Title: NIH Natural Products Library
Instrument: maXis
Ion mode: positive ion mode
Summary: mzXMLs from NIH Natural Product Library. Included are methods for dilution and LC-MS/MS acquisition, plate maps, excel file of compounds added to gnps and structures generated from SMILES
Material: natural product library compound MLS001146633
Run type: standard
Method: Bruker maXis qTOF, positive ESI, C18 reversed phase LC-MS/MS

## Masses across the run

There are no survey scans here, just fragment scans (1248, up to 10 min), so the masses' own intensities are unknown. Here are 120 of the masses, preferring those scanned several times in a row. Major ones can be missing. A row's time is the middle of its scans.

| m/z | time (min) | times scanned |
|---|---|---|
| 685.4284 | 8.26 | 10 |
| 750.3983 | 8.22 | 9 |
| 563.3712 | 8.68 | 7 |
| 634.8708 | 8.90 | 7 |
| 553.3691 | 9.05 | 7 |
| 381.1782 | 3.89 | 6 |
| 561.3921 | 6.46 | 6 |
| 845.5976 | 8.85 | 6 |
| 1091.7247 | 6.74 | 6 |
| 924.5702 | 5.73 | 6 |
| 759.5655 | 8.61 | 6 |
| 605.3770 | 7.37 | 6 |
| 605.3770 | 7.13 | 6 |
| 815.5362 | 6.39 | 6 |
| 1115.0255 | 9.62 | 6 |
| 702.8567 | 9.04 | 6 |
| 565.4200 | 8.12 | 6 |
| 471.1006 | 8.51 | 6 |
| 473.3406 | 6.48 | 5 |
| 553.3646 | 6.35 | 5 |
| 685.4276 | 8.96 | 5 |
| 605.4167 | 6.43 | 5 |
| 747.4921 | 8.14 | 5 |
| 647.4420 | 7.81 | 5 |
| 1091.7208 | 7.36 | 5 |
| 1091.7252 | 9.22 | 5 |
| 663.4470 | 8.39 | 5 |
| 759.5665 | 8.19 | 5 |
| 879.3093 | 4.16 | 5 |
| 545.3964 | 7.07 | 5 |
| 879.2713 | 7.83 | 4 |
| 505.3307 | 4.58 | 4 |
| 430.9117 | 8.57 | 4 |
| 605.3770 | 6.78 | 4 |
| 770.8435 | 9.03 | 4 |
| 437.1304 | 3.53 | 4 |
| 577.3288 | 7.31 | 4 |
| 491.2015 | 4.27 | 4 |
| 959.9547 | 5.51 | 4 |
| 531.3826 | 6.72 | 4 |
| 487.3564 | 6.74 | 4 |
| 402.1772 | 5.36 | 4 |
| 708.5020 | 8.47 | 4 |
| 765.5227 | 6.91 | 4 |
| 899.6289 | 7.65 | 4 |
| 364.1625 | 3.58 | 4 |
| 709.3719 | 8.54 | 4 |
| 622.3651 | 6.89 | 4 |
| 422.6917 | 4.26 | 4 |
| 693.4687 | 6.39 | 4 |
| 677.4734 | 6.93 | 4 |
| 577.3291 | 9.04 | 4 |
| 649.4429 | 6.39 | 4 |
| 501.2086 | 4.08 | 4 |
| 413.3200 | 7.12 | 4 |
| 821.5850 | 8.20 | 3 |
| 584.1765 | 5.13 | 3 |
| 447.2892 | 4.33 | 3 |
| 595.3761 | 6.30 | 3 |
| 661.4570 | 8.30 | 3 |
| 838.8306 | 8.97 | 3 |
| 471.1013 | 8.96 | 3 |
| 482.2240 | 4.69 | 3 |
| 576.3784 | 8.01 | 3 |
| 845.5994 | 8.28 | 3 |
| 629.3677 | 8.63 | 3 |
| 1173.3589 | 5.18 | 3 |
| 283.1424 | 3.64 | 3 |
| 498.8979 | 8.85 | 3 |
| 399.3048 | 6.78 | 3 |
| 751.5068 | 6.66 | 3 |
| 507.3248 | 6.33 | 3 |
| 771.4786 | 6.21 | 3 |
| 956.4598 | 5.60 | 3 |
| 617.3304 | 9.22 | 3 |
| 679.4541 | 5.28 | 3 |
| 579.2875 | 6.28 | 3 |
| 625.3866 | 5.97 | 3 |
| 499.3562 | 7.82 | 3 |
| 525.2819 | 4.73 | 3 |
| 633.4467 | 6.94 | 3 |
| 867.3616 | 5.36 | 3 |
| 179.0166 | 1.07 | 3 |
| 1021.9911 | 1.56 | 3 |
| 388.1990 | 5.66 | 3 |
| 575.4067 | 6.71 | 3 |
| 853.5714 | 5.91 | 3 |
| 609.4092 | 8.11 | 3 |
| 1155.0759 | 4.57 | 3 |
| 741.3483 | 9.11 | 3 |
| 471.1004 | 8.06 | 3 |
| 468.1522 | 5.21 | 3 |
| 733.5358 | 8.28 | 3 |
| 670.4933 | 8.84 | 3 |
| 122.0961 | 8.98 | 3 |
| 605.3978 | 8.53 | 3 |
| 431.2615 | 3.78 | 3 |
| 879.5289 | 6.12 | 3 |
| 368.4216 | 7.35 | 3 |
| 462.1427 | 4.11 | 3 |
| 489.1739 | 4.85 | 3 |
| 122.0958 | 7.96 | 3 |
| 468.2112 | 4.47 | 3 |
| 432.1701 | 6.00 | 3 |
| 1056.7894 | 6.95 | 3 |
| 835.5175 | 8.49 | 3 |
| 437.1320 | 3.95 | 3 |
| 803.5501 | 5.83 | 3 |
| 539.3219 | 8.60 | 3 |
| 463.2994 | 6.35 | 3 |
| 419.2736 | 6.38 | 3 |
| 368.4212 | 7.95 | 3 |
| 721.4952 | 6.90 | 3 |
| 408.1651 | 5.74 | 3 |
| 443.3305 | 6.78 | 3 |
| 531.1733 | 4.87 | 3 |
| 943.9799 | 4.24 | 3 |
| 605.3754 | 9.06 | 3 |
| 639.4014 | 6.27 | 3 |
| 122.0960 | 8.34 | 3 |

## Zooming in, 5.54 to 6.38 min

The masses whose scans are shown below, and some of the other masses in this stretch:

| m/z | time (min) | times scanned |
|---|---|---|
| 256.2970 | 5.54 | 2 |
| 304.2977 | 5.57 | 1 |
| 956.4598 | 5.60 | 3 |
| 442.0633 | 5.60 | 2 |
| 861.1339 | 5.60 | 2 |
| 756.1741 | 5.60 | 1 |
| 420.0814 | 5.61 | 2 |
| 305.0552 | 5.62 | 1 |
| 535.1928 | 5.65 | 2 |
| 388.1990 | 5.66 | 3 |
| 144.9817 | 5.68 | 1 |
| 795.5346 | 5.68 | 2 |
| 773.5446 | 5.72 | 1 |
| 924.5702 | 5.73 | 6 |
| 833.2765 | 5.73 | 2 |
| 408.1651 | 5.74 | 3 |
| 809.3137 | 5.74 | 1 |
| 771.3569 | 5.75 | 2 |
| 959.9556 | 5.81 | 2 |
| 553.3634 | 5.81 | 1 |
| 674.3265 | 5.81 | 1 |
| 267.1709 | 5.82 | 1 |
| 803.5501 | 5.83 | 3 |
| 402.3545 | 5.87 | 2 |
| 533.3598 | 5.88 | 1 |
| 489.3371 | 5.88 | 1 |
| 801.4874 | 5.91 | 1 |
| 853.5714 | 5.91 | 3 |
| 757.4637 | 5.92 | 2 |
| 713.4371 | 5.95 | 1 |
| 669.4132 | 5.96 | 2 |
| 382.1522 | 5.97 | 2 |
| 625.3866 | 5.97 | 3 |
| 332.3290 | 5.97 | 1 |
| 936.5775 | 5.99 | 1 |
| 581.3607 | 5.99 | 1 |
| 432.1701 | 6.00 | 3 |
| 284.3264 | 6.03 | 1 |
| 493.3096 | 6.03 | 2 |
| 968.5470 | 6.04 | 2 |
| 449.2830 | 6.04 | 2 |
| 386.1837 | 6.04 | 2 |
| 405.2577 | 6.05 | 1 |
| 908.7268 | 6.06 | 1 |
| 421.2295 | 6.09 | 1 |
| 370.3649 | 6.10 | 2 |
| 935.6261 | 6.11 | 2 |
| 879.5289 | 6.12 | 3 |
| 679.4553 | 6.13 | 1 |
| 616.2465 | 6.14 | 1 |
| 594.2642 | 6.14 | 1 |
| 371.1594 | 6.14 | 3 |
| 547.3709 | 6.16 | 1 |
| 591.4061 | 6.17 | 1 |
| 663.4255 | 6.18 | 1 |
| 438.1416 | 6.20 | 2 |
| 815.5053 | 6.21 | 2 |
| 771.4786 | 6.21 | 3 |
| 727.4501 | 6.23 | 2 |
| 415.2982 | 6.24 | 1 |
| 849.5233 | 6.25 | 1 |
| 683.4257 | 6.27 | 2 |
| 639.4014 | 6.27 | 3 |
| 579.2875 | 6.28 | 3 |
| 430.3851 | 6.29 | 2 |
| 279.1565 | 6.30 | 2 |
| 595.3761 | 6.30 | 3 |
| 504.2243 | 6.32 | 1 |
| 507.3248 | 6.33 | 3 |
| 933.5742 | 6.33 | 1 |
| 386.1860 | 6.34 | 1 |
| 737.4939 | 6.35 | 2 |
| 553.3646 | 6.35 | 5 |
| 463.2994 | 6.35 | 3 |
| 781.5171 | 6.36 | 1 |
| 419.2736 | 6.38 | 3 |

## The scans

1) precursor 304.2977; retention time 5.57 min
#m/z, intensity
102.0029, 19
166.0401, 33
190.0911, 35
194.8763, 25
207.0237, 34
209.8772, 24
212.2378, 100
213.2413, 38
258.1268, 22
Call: [M]+ of C21H38N; a weak lead is Benzododecinium, CCCCCCCCCCCC[N+](C)(C)Cc1ccccc1 or something close to it. Much of the strong signal is not assigned to this ion.

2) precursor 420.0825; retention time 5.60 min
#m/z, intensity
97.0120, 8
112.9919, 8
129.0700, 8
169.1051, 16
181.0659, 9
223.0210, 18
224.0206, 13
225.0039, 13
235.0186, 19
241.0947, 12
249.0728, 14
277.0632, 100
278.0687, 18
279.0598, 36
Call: Ranked ion formulas (unconfirmed): C16H17F3N3O5S+ 0.46. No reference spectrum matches.

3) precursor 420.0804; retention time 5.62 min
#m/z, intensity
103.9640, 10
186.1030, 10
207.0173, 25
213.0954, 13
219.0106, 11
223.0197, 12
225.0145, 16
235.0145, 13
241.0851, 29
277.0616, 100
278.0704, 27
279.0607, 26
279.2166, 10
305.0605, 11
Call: Mass differences fit C2H8NO4P to 279.0607. Ranked ion formulas (unconfirmed): C18H20ClNNaO7+ 0.14; C20H19ClNO7+ 0.11. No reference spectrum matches.

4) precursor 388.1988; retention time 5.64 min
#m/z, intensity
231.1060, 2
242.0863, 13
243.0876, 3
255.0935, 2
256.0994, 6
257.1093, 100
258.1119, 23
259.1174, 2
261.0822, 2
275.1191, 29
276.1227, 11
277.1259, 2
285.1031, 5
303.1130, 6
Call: [M+H]+ of C24H25N3O2; a weak lead is Cc1ccc(-c2nc(C(=O)NCCCCCO)cc3c2[nH]c2ccccc23)cc1 or something close to it. Estimated probability 0.51. Class: Harmala alkaloids.
Chance of each structure for C24H25N3O2 [M+H]+: 37% Cc1ccc(-c2nc(C(=O)NCCCCCO)cc3c2[nH]c2ccccc23)cc1 | 63% not listed
Assigned peaks: 257.1093 C18H13N2+ | 275.1191 C18H15N2O+ | 285.1031 C19H13N2O+ | 303.1130 C19H15N2O2+ loss of C5H11N

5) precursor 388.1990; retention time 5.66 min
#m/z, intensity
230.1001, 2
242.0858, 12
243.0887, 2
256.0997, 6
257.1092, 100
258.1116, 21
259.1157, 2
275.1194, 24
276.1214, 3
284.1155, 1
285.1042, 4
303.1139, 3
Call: [M+H]+ of C24H25N3O2; a weak lead is Cc1ccc(-c2nc(C(=O)NCCCCCO)cc3c2[nH]c2ccccc23)cc1 or something close to it. Estimated probability 0.51. Class: Harmala alkaloids.
Chance of each structure for C24H25N3O2 [M+H]+: 37% Cc1ccc(-c2nc(C(=O)NCCCCCO)cc3c2[nH]c2ccccc23)cc1 | 63% not listed
Assigned peaks: 257.1092 C18H13N2+ | 275.1194 C18H15N2O+

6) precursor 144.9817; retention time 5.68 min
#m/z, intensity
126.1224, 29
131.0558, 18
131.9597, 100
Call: Ion formula probably C2H7ClO3P+. Much of the strong signal is not assigned to this ion.

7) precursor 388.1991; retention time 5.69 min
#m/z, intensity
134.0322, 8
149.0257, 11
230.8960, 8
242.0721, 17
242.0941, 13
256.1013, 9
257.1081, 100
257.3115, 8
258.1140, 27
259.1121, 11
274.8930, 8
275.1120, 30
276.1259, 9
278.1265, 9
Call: Likely formula C24H25N3O2 ([M+H]+, ion C24H26N3O2+). Estimated probability 0.80. Class: Harmala alkaloids. A better scan would help confirm this.
Chance of each structure for C24H25N3O2 [M+H]+: 26% Cc1ccc(-c2nc(C(=O)NCCCCCO)cc3c2[nH]c2ccccc23)cc1 | 74% not listed
Assigned peaks: 242.0941 C13H12N3O2+ | 257.1081 C18H13N2+ | 278.1265 C17H16N3O+

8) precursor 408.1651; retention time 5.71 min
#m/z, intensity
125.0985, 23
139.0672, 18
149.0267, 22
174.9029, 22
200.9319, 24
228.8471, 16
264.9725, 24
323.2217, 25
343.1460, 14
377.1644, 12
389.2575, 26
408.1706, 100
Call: Ion formula probably C24H23N3NaO2+. Another ion of the same compound would help confirm this. Much of the strong signal is not assigned to this ion.

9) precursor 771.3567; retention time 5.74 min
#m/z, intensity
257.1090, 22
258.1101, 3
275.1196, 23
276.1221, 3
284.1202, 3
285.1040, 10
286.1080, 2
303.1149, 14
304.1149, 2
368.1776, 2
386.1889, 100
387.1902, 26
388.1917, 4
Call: Ion formula probably C48H47N6O4+. Another ion of the same compound would help confirm this. Estimated probability 0.53.
Assigned peaks: 257.1090 C18H13N2+ | 275.1196 C18H15N2O+ | 285.1040 C19H13N2O+

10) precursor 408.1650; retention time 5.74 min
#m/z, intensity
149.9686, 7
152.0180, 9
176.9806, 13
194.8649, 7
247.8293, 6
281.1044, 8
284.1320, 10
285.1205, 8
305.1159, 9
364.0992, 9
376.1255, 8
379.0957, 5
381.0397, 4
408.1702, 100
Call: Ion formula probably C24H23N3NaO2+. Another ion of the same compound would help confirm this.

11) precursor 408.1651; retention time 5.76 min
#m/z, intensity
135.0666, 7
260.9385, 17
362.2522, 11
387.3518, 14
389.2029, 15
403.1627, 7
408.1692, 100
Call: Composition C24H23N3NaO2+; not identified further. Another ion of the same compound would help confirm this.

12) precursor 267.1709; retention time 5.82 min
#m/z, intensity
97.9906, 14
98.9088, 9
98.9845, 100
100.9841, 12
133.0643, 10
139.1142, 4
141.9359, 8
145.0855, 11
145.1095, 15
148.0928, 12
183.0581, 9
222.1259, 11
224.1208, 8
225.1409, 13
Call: Ion formula probably C12H28O4P+. Estimated probability 0.62.
Assigned peaks: 98.9845 H4O4P+

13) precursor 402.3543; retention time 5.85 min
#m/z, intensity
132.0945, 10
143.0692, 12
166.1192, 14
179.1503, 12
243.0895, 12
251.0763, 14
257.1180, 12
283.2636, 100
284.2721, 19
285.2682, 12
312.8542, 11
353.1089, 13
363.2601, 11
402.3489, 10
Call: Ion formula probably C23H48NO4+. A better scan would help confirm this. Estimated probability 0.69.
Assigned peaks: 143.0692 C7H11O3+ | 283.2636 C18H35O2+

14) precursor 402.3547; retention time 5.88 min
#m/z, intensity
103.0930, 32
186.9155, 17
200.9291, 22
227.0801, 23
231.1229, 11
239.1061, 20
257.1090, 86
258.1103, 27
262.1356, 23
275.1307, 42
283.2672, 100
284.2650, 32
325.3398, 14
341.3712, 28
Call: Ion formula probably C23H48NO4+. A better scan would help confirm this. Much of the strong signal is not assigned to this ion.

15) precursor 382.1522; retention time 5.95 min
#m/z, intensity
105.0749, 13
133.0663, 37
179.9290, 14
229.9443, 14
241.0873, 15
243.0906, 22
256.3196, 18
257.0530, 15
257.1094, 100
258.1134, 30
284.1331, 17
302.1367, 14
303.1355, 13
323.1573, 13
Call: Ion formula probably C24H20N3O2+. Estimated probability 0.58.
Chance of each structure for C24H19N3O2 [M+H]+: 33% Cc1ccc(-c2nc(C(=O)NCc3ccco3)cc3c2[nH]c2ccccc23)cc1 | 67% not listed
Assigned peaks: 133.0663 C9H9O+ | 243.0906 C17H11N2+ | 257.1094 C18H13N2+ | 323.1573 C23H19N2+ loss of CHNO2

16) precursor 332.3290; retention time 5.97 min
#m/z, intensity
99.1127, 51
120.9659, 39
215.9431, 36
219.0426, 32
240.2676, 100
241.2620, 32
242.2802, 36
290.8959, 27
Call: [M]+ of C23H42N; a weak lead is Benzyl-dimethyl-tetradecylammonium, CCCCCCCCCCCCCC[N+](C)(C)Cc1ccccc1 or something close to it.

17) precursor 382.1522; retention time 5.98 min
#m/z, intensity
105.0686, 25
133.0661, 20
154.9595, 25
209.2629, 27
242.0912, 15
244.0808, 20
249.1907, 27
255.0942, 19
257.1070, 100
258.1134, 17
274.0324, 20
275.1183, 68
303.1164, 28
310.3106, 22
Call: Ion formula probably C24H20N3O2+. Estimated probability 0.51.
Chance of each structure for C24H19N3O2 [M+H]+: 16% Cc1ccc(-c2nc(C(=O)NCc3ccco3)cc3c2[nH]c2ccccc23)cc1 | 84% not listed
Assigned peaks: 105.0686 C8H9+ | 133.0661 C9H9O+ | 242.0912 C13H12N3O2+ | 255.0942 C18H11N2+ | 257.1070 C18H13N2+ | 275.1183 C18H15N2O+

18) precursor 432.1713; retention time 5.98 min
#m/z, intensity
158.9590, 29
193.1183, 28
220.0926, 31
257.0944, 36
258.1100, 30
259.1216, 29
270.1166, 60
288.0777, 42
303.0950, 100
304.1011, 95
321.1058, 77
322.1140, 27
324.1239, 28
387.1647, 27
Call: Mass differences fit C6H10O5 to 270.1166. Formula: undetermined. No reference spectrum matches.

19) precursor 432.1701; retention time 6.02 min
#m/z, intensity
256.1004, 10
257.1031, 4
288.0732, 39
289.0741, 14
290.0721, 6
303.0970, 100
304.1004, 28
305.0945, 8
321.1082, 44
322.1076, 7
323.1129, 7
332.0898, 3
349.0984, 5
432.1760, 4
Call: Formula: undetermined. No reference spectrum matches.

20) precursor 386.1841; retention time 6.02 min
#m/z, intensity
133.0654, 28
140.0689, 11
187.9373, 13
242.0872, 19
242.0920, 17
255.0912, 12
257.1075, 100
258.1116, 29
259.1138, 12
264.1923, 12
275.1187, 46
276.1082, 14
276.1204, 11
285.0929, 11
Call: Likely formula C24H23N3O2 ([M+H]+, ion C24H24N3O2+). Estimated probability 0.83.
Chance of each structure for C24H23N3O2 [M+H]+: 22% Cc1ccccc1-c1nc(C(=O)NCC2CCCO2)cc2c1[nH]c1ccccc12 | 20% Cc1ccc(-c2nc(C(=O)NCC3CCCO3)cc3c2[nH]c2ccccc23)cc1 | 12% Cc1ccc(-c2[nH]c(C(=O)NCC3CCCO3)cc3c4ccccc4nc2-3)cc1 | 7% Cc1ccccc1-c1[nH]c(C(=O)NCC2CCCO2)cc2c3ccccc3nc1-2 | 39% not listed
Assigned peaks: 133.0654 C9H9O+ | 242.0920 C13H12N3O2+ | 255.0912 C18H11N2+ | 257.1075 C18H13N2+ | 275.1187 C18H15N2O+ | 285.0929 C20H13O2+

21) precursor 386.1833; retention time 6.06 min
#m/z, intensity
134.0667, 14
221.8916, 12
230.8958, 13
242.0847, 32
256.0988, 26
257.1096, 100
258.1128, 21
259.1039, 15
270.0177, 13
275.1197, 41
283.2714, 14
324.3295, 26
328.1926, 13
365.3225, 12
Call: Likely formula C24H23N3O2 ([M+H]+, ion C24H24N3O2+). Estimated probability 0.81.
Chance of each structure for C24H23N3O2 [M+H]+: 15% Cc1ccc(-c2[nH]c(C(=O)NCC3CCCO3)cc3c4ccccc4nc2-3)cc1 | 13% Cc1ccccc1-c1[nH]c(C(=O)NCC2CCCO2)cc2c3ccccc3nc1-2 | 12% Cc1ccccc1-c1nc(C(=O)NCC2CCCO2)cc2c1[nH]c1ccccc12 | 10% Cc1ccc(-c2nc(C(=O)NCC3CCCO3)cc3c2[nH]c2ccccc23)cc1 | 50% not listed
Assigned peaks: 257.1096 C18H13N2+ | 275.1197 C18H15N2O+

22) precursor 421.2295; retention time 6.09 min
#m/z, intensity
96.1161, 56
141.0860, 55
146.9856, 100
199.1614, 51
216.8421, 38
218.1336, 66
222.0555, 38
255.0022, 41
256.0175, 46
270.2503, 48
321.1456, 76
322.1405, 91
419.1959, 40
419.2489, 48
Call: Tentatively Tri(butoxyethyl)phosphate, CCCCOCCOP(=O)(OCCOCCCC)OCCOCCCC (C18H39O7P, [M+Na]+). Much of the strong signal is not assigned to this ion.

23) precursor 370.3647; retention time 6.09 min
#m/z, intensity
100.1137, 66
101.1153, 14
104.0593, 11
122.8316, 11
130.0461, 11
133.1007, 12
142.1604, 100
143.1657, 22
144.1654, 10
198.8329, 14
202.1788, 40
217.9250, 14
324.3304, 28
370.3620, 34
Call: Ion formula probably C23H48NO2+. A better scan would help confirm this. Estimated probability 0.82.
Assigned peaks: 100.1137 C6H14N+ | 133.1007 C10H13+ | 142.1604 C9H20N+ | 202.1788 C11H24NO2+ | 324.3304 C21H42NO+ loss of C2H6O

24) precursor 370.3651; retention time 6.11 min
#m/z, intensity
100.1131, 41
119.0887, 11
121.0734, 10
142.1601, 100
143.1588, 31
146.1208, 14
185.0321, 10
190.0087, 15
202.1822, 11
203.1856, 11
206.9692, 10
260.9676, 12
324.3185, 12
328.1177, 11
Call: Ion formula probably C23H48NO2+. A better scan would help confirm this. Estimated probability 0.82.
Assigned peaks: 100.1131 C6H14N+ | 142.1601 C9H20N+ | 202.1822 C11H24NO2+

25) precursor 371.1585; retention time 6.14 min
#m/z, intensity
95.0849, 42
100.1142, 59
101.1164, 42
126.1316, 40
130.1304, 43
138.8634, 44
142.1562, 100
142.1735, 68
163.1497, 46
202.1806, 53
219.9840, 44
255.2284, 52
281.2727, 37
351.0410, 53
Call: Fragments with one fitting formula: 163.1497 C12H19+, 100.1142 C6H14N+. Formula: undetermined. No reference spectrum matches.

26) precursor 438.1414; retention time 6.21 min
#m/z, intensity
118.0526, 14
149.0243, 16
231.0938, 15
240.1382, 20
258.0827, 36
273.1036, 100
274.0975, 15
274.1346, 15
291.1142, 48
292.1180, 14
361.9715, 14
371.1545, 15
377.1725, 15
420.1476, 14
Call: Mass differences fit C6H12O6 to 258.0827. Formula: undetermined. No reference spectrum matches.

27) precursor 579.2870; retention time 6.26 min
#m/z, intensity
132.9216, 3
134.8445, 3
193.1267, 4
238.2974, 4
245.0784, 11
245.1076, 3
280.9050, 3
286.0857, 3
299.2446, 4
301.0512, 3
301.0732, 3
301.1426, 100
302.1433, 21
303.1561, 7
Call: Ion formula probably C32H44NaO8+. A better scan would help confirm this. Estimated probability 0.84.
Assigned peaks: 245.0784 C12H14NaO4+ | 303.1561 C16H24NaO4+

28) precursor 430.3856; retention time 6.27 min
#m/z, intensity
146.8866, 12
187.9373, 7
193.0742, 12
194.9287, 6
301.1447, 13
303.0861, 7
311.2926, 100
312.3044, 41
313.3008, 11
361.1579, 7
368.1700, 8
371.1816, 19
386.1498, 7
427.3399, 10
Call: Ion formula probably C25H52NO4+. A better scan would help confirm this. Estimated probability 0.71.
Assigned peaks: 311.2926 C20H39O2+

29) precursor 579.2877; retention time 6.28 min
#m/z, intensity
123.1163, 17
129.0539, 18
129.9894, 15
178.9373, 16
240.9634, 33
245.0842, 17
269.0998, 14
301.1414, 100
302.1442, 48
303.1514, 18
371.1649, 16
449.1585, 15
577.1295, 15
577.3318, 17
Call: Ion formula probably C32H44NaO8+. A better scan would help confirm this.

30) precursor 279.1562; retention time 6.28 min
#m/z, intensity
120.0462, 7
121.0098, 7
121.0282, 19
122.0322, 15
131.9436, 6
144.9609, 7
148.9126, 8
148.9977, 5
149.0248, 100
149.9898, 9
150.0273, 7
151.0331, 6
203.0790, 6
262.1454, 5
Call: Likely formula C16H22O4 ([M+H]+, ion C16H23O4+). Estimated probability 0.88. Class: Benzene and substituted derivatives. A better scan would help confirm this.
Chance of each structure for C16H22O4 [M+H]+: 8% Diisobutyl phthalate, CC(C)COC(=O)c1ccccc1C(=O)OCC(C)C | 7% Octyl hydrogen phthalate, CCCCCCCCOC(=O)c1ccccc1C(=O)O | 5% Dibutyl phthalate, CCCCOC(=O)c1ccccc1C(=O)OCCCC | 80% not listed
Assigned peaks: 121.0282 C7H5O2+ | 149.0248 C8H5O3+

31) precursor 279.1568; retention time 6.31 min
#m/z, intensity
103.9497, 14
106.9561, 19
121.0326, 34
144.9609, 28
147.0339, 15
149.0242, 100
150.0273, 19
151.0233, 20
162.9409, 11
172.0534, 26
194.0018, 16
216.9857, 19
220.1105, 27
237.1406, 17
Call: Likely formula C16H22O4 ([M+H]+, ion C16H23O4+). Much of the strong signal is not assigned to this ion.

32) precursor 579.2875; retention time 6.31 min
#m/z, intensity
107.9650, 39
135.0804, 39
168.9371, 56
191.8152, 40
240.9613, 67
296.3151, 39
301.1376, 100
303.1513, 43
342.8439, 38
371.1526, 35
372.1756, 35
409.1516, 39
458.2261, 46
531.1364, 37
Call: Elutes with scan 30, and together they fit one molecule, C16H22O4, as [M+H]+ there and [2M+Na]+ here. The ion is then C32H44NaO8+.

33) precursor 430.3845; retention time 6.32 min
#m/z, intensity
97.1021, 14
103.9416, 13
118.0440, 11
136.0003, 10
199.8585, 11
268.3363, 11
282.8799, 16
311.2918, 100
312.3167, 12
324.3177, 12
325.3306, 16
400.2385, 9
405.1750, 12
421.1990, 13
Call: Ion formula probably C25H52NO4+. A better scan would help confirm this.

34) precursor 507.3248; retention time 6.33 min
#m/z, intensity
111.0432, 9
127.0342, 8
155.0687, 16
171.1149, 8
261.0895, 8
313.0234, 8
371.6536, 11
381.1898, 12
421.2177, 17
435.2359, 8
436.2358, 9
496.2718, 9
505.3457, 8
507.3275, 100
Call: Ion formula probably C29H47O7+. A better scan would help confirm this.

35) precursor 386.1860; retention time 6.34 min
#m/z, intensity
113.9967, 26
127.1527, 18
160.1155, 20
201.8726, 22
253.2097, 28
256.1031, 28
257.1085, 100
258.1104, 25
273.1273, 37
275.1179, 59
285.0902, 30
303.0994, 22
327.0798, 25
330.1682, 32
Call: Likely formula C24H23N3O2 ([M+H]+, ion C24H24N3O2+). Estimated probability 0.70.
Assigned peaks: 257.1085 C18H13N2+ | 273.1273 C20H17O+ | 275.1179 C18H15N2O+ | 285.0902 C20H13O2+

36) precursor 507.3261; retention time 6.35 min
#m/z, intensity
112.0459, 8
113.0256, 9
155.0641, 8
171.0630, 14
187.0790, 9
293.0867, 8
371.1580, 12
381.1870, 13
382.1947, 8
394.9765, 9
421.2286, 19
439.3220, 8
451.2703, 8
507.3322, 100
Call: Ion formula probably C29H47O7+. A better scan would help confirm this.

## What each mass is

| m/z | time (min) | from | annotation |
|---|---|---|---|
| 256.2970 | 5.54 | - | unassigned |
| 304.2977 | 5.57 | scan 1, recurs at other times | tentatively Benzododecinium or an isomer, C21H38N [M]+ (the spectrum may be mixed), usually a lab contaminant (perhaps background, or a peak's tail) |
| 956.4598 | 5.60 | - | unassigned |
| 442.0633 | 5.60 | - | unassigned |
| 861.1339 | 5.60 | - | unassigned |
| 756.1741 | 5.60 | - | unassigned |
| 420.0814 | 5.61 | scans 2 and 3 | unassigned |
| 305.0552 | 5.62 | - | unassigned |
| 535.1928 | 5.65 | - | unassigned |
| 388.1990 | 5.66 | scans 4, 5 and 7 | tentatively Cc1ccc(-c2nc(C(=O)NCCCCCO)cc3c2[nH]c2ccccc23)cc1 or an isomer, C24H25N3O2 [M+H]+ |
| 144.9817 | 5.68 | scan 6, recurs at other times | tentatively C2H7ClO3P+ (the spectrum may be mixed) (perhaps background, or a peak's tail) |
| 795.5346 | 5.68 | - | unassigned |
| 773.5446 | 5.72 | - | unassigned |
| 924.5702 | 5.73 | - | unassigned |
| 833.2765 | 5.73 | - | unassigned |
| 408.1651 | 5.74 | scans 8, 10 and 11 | tentatively C24H23N3NaO2+ (the spectrum may be mixed) |
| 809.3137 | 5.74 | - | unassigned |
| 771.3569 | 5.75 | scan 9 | tentatively C48H47N6O4+ |
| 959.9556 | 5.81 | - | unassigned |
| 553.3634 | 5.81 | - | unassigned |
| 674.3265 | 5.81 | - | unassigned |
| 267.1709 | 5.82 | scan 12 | tentatively C12H28O4P+ |
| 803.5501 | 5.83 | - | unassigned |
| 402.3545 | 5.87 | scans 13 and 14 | tentatively C23H48NO4+ |
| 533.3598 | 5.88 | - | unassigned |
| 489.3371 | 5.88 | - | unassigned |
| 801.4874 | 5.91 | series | probably a PEG-type polymer or detergent, in a series with steps of C2H4O |
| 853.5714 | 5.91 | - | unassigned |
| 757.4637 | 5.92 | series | probably a PEG-type polymer or detergent, in a series with steps of C2H4O |
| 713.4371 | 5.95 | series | probably a PEG-type polymer or detergent, in a series with steps of C2H4O |
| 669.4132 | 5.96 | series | probably a PEG-type polymer or detergent, in a series with steps of C2H4O |
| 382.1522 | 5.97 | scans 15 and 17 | tentatively C24H20N3O2+ |
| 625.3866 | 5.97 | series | probably a PEG-type polymer or detergent, in a series with steps of C2H4O |
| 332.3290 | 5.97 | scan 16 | tentatively Benzyl-dimethyl-tetradecylammonium or an isomer, C23H42N [M]+, usually a lab contaminant |
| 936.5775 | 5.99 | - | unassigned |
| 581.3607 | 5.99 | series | probably a PEG-type polymer or detergent, in a series with steps of C2H4O |
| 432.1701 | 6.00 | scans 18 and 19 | unassigned |
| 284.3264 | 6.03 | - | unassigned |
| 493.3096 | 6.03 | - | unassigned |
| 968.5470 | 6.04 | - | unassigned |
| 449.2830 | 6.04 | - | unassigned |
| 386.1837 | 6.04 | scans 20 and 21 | probably C24H23N3O2 [M+H]+ |
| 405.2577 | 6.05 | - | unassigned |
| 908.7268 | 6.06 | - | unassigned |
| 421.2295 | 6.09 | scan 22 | tentatively Tri(butoxyethyl)phosphate, C18H39O7P [M+Na]+ (the spectrum may be mixed), usually a lab contaminant |
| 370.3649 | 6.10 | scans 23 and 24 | tentatively C23H48NO2+ |
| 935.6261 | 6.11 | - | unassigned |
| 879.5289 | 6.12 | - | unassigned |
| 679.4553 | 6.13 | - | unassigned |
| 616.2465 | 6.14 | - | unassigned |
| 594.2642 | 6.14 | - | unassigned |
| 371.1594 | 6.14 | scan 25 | unassigned |
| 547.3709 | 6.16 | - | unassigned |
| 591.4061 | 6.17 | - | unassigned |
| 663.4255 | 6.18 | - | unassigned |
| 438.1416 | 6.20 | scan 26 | unassigned |
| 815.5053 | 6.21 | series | probably a PEG-type polymer or detergent, in a series with steps of C2H4O |
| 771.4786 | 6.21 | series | probably a PEG-type polymer or detergent, in a series with steps of C2H4O |
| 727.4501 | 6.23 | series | probably a PEG-type polymer or detergent, in a series with steps of C2H4O |
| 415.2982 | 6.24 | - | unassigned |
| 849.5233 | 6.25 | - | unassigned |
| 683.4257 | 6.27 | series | probably a PEG-type polymer or detergent, in a series with steps of C2H4O |
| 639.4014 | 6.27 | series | probably a PEG-type polymer or detergent, in a series with steps of C2H4O |
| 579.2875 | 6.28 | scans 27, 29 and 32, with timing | probably [2M+Na]+ of the molecule that gives 279.1565 (C16H22O4) |
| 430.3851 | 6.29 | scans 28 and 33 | tentatively C25H52NO4+ |
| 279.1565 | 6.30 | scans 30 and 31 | probably C16H22O4 [M+H]+ |
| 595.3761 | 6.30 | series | probably a PEG-type polymer or detergent, in a series with steps of C2H4O |
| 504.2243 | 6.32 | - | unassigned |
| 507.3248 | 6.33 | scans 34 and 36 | tentatively C29H47O7+, in a PEG-type series, so probably a contaminant |
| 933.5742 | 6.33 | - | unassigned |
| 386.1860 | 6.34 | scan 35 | probably C24H23N3O2 [M+H]+ |
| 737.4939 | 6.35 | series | probably a PEG-type polymer or detergent, in a series with steps of C2H4O |
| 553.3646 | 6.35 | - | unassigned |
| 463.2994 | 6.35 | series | probably a PEG-type polymer or detergent, in a series with steps of C2H4O |
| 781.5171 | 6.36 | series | probably a PEG-type polymer or detergent, in a series with steps of C2H4O |
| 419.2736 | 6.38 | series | probably a PEG-type polymer or detergent, in a series with steps of C2H4O |

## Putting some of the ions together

- At 6.30 min, 2 masses probably come from one molecule, C16H22O4: 279.1565 [M+H]+ and 579.2875 [2M+Na]+.